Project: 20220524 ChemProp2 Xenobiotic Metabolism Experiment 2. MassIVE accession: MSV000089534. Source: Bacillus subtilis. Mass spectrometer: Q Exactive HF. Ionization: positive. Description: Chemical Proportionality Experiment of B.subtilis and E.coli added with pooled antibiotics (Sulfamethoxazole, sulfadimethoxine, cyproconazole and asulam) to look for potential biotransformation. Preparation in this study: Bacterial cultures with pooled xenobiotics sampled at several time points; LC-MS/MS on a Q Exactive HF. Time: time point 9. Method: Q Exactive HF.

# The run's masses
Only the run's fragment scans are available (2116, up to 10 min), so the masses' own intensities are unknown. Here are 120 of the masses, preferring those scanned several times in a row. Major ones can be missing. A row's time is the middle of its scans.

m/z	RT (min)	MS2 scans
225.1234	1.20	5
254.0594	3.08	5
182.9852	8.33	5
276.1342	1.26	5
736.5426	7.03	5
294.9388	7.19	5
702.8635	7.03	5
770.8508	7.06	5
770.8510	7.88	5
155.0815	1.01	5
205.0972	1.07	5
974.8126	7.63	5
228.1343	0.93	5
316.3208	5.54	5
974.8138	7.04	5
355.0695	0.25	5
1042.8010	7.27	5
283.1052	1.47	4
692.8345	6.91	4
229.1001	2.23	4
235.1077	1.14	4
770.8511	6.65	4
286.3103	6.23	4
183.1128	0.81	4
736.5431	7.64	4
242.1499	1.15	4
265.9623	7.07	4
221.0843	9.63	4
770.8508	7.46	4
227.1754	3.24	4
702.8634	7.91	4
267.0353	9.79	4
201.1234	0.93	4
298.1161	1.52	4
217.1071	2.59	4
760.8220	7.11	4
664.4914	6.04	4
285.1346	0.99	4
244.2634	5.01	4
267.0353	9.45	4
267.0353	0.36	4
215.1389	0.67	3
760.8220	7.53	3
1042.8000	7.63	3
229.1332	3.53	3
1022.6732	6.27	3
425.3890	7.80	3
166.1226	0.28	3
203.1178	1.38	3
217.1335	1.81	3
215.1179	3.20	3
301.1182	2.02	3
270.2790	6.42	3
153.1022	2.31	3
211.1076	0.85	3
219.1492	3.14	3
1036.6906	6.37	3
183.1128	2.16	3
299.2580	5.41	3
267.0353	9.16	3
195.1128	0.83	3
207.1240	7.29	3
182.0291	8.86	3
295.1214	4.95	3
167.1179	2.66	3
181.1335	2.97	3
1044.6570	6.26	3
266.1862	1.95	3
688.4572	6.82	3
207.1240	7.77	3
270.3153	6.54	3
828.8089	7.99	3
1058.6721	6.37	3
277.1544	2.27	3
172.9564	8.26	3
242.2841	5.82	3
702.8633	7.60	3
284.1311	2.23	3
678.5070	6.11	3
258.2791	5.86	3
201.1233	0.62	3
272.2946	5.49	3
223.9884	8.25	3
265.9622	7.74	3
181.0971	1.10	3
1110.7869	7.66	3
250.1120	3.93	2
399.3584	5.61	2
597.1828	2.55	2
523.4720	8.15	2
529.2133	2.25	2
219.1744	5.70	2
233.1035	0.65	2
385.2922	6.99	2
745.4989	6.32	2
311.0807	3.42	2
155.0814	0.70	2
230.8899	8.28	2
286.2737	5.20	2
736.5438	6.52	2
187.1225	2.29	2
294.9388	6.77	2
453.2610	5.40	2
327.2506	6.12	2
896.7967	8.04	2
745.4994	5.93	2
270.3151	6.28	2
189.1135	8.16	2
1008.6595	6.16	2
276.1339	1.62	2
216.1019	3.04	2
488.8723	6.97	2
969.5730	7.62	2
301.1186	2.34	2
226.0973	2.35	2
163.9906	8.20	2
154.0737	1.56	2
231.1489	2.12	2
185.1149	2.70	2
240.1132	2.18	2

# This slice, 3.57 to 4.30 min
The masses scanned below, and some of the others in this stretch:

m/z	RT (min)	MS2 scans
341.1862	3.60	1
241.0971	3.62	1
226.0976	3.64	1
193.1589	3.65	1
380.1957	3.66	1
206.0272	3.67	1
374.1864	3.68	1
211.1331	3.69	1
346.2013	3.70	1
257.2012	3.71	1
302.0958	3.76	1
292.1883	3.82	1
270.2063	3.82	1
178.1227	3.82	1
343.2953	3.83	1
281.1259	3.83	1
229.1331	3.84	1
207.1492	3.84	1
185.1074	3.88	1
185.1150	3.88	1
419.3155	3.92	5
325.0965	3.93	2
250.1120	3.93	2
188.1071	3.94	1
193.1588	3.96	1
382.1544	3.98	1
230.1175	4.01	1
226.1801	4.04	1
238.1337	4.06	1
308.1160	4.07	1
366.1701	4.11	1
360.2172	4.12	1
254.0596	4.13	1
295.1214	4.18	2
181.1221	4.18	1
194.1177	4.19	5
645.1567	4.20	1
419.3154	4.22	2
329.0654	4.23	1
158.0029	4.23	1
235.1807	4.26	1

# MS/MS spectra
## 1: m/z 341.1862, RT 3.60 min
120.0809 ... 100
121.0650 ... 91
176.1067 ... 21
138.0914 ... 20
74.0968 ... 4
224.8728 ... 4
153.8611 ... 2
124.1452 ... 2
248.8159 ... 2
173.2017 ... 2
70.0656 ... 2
C20H25N2O3+; most likely C20H24N2O3 as [M+H]+. No structure assigned. (p = 0.84).
Possible structures for C20H24N2O3 [M+H]+ (probability): CCC(=O)NC(Cc1ccccc1)C(=O)NCCc1ccc(O)cc1 (in silico), p=20%; something else, p=80%
Annotated peaks: 176.1067: C11H14NO+ loss of C9H11NO2; 138.0914: C8H12NO+; 121.0650: C8H9O+; 120.0809: C8H10N+

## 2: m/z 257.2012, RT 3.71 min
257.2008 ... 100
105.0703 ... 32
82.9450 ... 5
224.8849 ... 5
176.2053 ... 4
C17H25N2+; most likely C17H24N2 as [M+H]+. No structure assigned. (p = 0.79).
Annotated peaks: 257.2008: C17H25N2+ precursor; 105.0703: C8H9+ loss of C9H16N2

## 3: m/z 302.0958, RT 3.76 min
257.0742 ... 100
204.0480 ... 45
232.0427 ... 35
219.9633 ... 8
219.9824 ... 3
Level 4: C15H15N3O2S | [M+H]+.
Annotated peaks: 257.0742: C14H13N2OS+ loss of CH3NO; 232.0427: C12H10NO2S+ loss of C3H6N2; 204.0480: C11H10NOS+ loss of C4H6N2O

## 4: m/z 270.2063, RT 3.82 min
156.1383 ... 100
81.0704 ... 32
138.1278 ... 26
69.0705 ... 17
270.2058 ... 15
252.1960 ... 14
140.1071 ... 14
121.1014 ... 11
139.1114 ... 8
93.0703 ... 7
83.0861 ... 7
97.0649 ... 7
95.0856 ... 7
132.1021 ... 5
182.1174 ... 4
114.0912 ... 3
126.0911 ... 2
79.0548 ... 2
Ion formula C15H28NO3+; adduct and structure open. (p = 1.00).
Annotated peaks: 270.2058: C15H28NO3+ precursor; 252.1960: C15H26NO2+ loss of H2O; 182.1174: C10H16NO2+ loss of C5H12O; 156.1383: C9H18NO+ loss of C6H10O2; 140.1071: C8H14NO+ loss of C7H14O2; 139.1114: C9H15O+ loss of C6H13NO2; 138.1278: C9H16N+ loss of C6H12O3; 132.1021: C6H14NO2+ loss of C9H14O; 121.1014: C9H13+ loss of C6H15NO3; 97.0649: C6H9O+ loss of C9H19NO2; 95.0856: C7H11+ loss of C8H17NO3; 93.0703: C7H9+ loss of C8H19NO3; 83.0861: C6H11+ loss of C9H17NO3; 81.0704: C6H9+ loss of C9H19NO3; 69.0705: C5H9+

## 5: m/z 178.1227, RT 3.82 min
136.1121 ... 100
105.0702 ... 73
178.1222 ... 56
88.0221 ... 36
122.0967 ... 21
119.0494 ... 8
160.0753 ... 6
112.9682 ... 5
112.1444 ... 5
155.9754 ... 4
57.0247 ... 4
C11H16NO+; most likely C11H15NO as [M+H]+. No structure assigned. (p = 0.96). Class: Benzene and substituted derivatives.
Annotated peaks: 178.1222: C11H16NO+ precursor; 136.1121: C9H14N+ loss of C2H2O; 122.0967: C8H12N+ loss of C3H4O; 119.0494: C8H7O+ loss of C3H9N; 105.0702: C8H9+ loss of C3H7NO

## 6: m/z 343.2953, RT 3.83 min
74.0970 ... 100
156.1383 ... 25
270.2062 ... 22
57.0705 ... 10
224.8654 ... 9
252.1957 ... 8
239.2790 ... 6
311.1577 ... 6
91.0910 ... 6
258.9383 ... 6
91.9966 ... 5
Ion formula C19H39N2O3+; adduct and structure open. (p = 0.99).
Annotated peaks: 270.2062: C15H28NO3+ loss of C4H11N; 156.1383: C9H18NO+ loss of C10H21NO2; 74.0970: C4H12N+; 57.0705: C4H9+

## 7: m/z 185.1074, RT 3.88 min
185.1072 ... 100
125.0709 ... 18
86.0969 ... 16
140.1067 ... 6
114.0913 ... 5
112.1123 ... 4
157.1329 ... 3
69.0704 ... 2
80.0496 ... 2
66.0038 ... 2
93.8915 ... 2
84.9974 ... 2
Best ion formula, uncertain: C12H13N2+.

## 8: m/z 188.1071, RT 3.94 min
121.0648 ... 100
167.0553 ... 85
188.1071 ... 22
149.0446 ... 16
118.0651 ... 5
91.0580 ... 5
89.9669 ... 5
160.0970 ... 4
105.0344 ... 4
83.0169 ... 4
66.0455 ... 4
Ion formula C12H14NO+; adduct and structure open. May be an in-source fragment.

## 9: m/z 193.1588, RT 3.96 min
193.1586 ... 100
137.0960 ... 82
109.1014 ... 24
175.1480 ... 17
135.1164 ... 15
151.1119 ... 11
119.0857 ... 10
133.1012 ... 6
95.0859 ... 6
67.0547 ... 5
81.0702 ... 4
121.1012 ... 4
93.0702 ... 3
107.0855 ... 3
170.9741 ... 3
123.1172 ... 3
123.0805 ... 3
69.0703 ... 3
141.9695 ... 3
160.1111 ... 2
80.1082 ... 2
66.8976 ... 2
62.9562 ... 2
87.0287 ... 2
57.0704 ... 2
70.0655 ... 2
C13H21O+; most likely C13H20O as [M+H]+. No structure assigned. (p = 0.80).
Possible structures for C13H20O [M+H]+ (probability): Ionone, CC(=O)C=CC1C(C)=CCCC1(C)C, p=42%; 3,5,5-trimethyl-6-(2-methylprop-1-enyl)cyclohex-3-en-1-one, CC(C)=CC1C(=O)CC(C)=CC1(C)C, p=4%; something else, p=54%
Annotated peaks: 193.1586: C13H21O+ precursor; 175.1480: C13H19+ loss of H2O; 151.1119: C10H15O+ loss of C3H6; 137.0960: C9H13O+ loss of C4H8; 135.1164: C10H15+ loss of C3H6O; 133.1012: C10H13+ loss of C3H8O; 121.1012: C9H13+ loss of C4H8O; 119.0857: C9H11+ loss of C4H10O; 109.1014: C8H13+ loss of C5H8O; 95.0859: C7H11+ loss of C6H10O; 93.0702: C7H9+ loss of C6H12O; 81.0702: C6H9+ loss of C7H12O; 67.0547: C5H7+ loss of C8H14O

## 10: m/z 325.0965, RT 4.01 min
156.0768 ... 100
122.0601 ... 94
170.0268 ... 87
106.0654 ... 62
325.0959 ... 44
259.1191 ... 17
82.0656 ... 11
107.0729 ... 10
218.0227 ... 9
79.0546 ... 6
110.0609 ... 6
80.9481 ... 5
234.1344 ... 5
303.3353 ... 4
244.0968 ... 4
C13H17N4O4S+; most likely C13H16N4O4S as [M+H]+. No structure assigned. (p = 1.00). Class: Benzene and substituted derivatives.
Possible structures for C13H16N4O4S [M+H]+ (probability): CNc1ccc(S(=O)(=O)Nc2cc(OC)nc(OC)n2)cc1 (in silico), p=15%; something else, p=85%
Annotated peaks: 325.0959: C13H17N4O4S+ precursor; 259.1191: C13H15N4O2+ loss of H2O2S; 218.0227: C6H8N3O4S+ loss of C7H9N; 170.0268: C7H8NO2S+ loss of C6H9N3O2; 156.0768: C6H10N3O2+ loss of C7H7NO2S; 122.0601: C7H8NO+; 110.0609: C6H8NO+; 107.0729: C7H9N+•; 106.0654: C7H8N+; 82.0656: C5H8N+; 79.0546: C6H7+

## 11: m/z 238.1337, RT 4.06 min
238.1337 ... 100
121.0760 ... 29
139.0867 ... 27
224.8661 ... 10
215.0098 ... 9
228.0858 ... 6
Best ion formula, uncertain: C15H16N3+.

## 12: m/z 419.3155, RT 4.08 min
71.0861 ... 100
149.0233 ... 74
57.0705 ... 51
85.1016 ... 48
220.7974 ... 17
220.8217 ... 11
C26H43O4+; most likely C26H42O4 as [M+H]+. No structure assigned. (p = 0.97). Class: Benzene and substituted derivatives.
Annotated peaks: 149.0233: C8H5O3+; 85.1016: C6H13+; 71.0861: C5H11+; 57.0705: C4H9+

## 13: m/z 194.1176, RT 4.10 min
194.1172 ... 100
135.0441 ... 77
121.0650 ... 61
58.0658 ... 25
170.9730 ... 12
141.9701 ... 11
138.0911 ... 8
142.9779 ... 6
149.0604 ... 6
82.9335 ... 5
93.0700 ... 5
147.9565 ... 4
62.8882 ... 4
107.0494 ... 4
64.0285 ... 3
C11H16NO2+; most likely C11H15NO2 as [M+H]+. No structure assigned. (p = 0.73).
Annotated peaks: 194.1172: C11H16NO2+ precursor; 149.0604: C9H9O2+ loss of C2H7N; 138.0911: C8H12NO+ loss of C3H4O; 135.0441: C8H7O2+ loss of C3H9N; 121.0650: C8H9O+ loss of C3H7NO; 107.0494: C7H7O+ loss of C4H9NO; 93.0700: C7H9+ loss of C4H7NO2; 58.0658: C3H8N+ loss of C8H8O2

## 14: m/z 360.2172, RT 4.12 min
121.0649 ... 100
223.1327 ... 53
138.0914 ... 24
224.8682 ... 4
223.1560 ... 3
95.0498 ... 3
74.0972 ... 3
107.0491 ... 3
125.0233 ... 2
Ion formula C21H30NO4+; adduct and structure open. (p = 1.00).
Annotated peaks: 223.1327: C13H19O3+ loss of C8H11NO; 138.0914: C8H12NO+; 121.0649: C8H9O+

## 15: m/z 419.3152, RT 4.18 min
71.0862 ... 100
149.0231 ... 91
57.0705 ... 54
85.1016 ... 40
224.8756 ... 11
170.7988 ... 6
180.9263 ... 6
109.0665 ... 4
C26H43O4+; most likely C26H42O4 as [M+H]+. No structure assigned. (p = 0.97). Class: Benzene and substituted derivatives.
Annotated peaks: 149.0231: C8H5O3+; 85.1016: C6H13+; 71.0862: C5H11+; 57.0705: C4H9+

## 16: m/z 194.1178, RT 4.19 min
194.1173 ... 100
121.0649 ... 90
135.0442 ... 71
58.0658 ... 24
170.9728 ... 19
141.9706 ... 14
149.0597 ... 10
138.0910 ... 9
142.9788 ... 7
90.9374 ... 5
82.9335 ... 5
C11H16NO2+; most likely C11H15NO2 as [M+H]+. No structure assigned. (p = 0.73).
Annotated peaks: 194.1173: C11H16NO2+ precursor; 149.0597: C9H9O2+ loss of C2H7N; 138.0910: C8H12NO+ loss of C3H4O; 135.0442: C8H7O2+ loss of C3H9N; 121.0649: C8H9O+ loss of C3H7NO; 58.0658: C3H8N+ loss of C8H8O2

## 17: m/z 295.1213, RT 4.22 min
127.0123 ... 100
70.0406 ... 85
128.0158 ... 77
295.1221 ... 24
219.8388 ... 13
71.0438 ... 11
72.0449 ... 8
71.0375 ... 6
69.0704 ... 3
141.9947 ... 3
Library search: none. Formula: undetermined. Small ions: 72.0449 C3H6NO+, 70.0406 C2H4N3+.

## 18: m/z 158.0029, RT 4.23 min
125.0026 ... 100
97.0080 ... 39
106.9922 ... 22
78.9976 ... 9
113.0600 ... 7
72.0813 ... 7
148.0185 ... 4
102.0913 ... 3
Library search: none. Formula: undetermined.

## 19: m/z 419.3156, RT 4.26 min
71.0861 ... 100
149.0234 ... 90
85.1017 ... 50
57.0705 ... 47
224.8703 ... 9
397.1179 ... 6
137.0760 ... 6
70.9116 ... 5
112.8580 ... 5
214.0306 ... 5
C26H43O4+; most likely C26H42O4 as [M+H]+. No structure assigned. (p = 0.97). Class: Benzene and substituted derivatives.
Annotated peaks: 149.0234: C8H5O3+; 85.1017: C6H13+; 71.0861: C5H11+; 57.0705: C4H9+

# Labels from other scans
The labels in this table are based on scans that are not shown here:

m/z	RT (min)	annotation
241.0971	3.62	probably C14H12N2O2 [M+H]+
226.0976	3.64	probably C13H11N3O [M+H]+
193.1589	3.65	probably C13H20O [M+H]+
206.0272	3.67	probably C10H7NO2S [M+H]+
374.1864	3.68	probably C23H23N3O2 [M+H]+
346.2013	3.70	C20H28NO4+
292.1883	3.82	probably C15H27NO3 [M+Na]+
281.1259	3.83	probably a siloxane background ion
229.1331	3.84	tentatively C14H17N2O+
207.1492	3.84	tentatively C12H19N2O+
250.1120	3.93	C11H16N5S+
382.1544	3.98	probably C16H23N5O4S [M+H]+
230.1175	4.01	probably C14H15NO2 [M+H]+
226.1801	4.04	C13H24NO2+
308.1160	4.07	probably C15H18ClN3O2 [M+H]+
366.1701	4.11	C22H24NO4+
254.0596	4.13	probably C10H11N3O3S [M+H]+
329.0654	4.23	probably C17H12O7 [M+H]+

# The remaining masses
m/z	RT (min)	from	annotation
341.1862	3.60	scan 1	probably C20H24N2O3 [M+H]+
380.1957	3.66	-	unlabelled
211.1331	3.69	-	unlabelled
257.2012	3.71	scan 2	probably C17H24N2 [M+H]+
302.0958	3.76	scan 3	probably C15H15N3O2S [M+H]+
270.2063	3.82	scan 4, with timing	probably [M+H]+ of the molecule that gives 292.1883 (C15H27NO3)
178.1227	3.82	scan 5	probably C11H15NO [M+H]+
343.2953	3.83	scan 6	C19H39N2O3+
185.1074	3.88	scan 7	tentatively C12H13N2+
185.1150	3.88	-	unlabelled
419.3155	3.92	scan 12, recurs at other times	probably C26H42O4 [M+H]+ (perhaps background, or a peak's tail)
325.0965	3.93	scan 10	probably C13H16N4O4S [M+H]+
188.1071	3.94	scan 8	probably C12H14NO+
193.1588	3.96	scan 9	probably C13H20O [M+H]+
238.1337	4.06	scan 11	tentatively C15H16N3+
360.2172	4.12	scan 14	C21H30NO4+
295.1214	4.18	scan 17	unlabelled
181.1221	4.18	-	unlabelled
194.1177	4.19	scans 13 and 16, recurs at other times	probably C11H15NO2 [M+H]+ (perhaps background, or a peak's tail)
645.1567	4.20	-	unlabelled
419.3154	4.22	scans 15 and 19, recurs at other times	probably C26H42O4 [M+H]+ (perhaps background, or a peak's tail)
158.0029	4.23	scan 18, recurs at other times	unlabelled (perhaps background, or a peak's tail)
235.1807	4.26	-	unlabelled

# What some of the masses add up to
- At 3.82 min, 2 masses probably come from one molecule, C15H27NO3: 292.1883 [M+Na]+ and 270.2063 [M+H]+.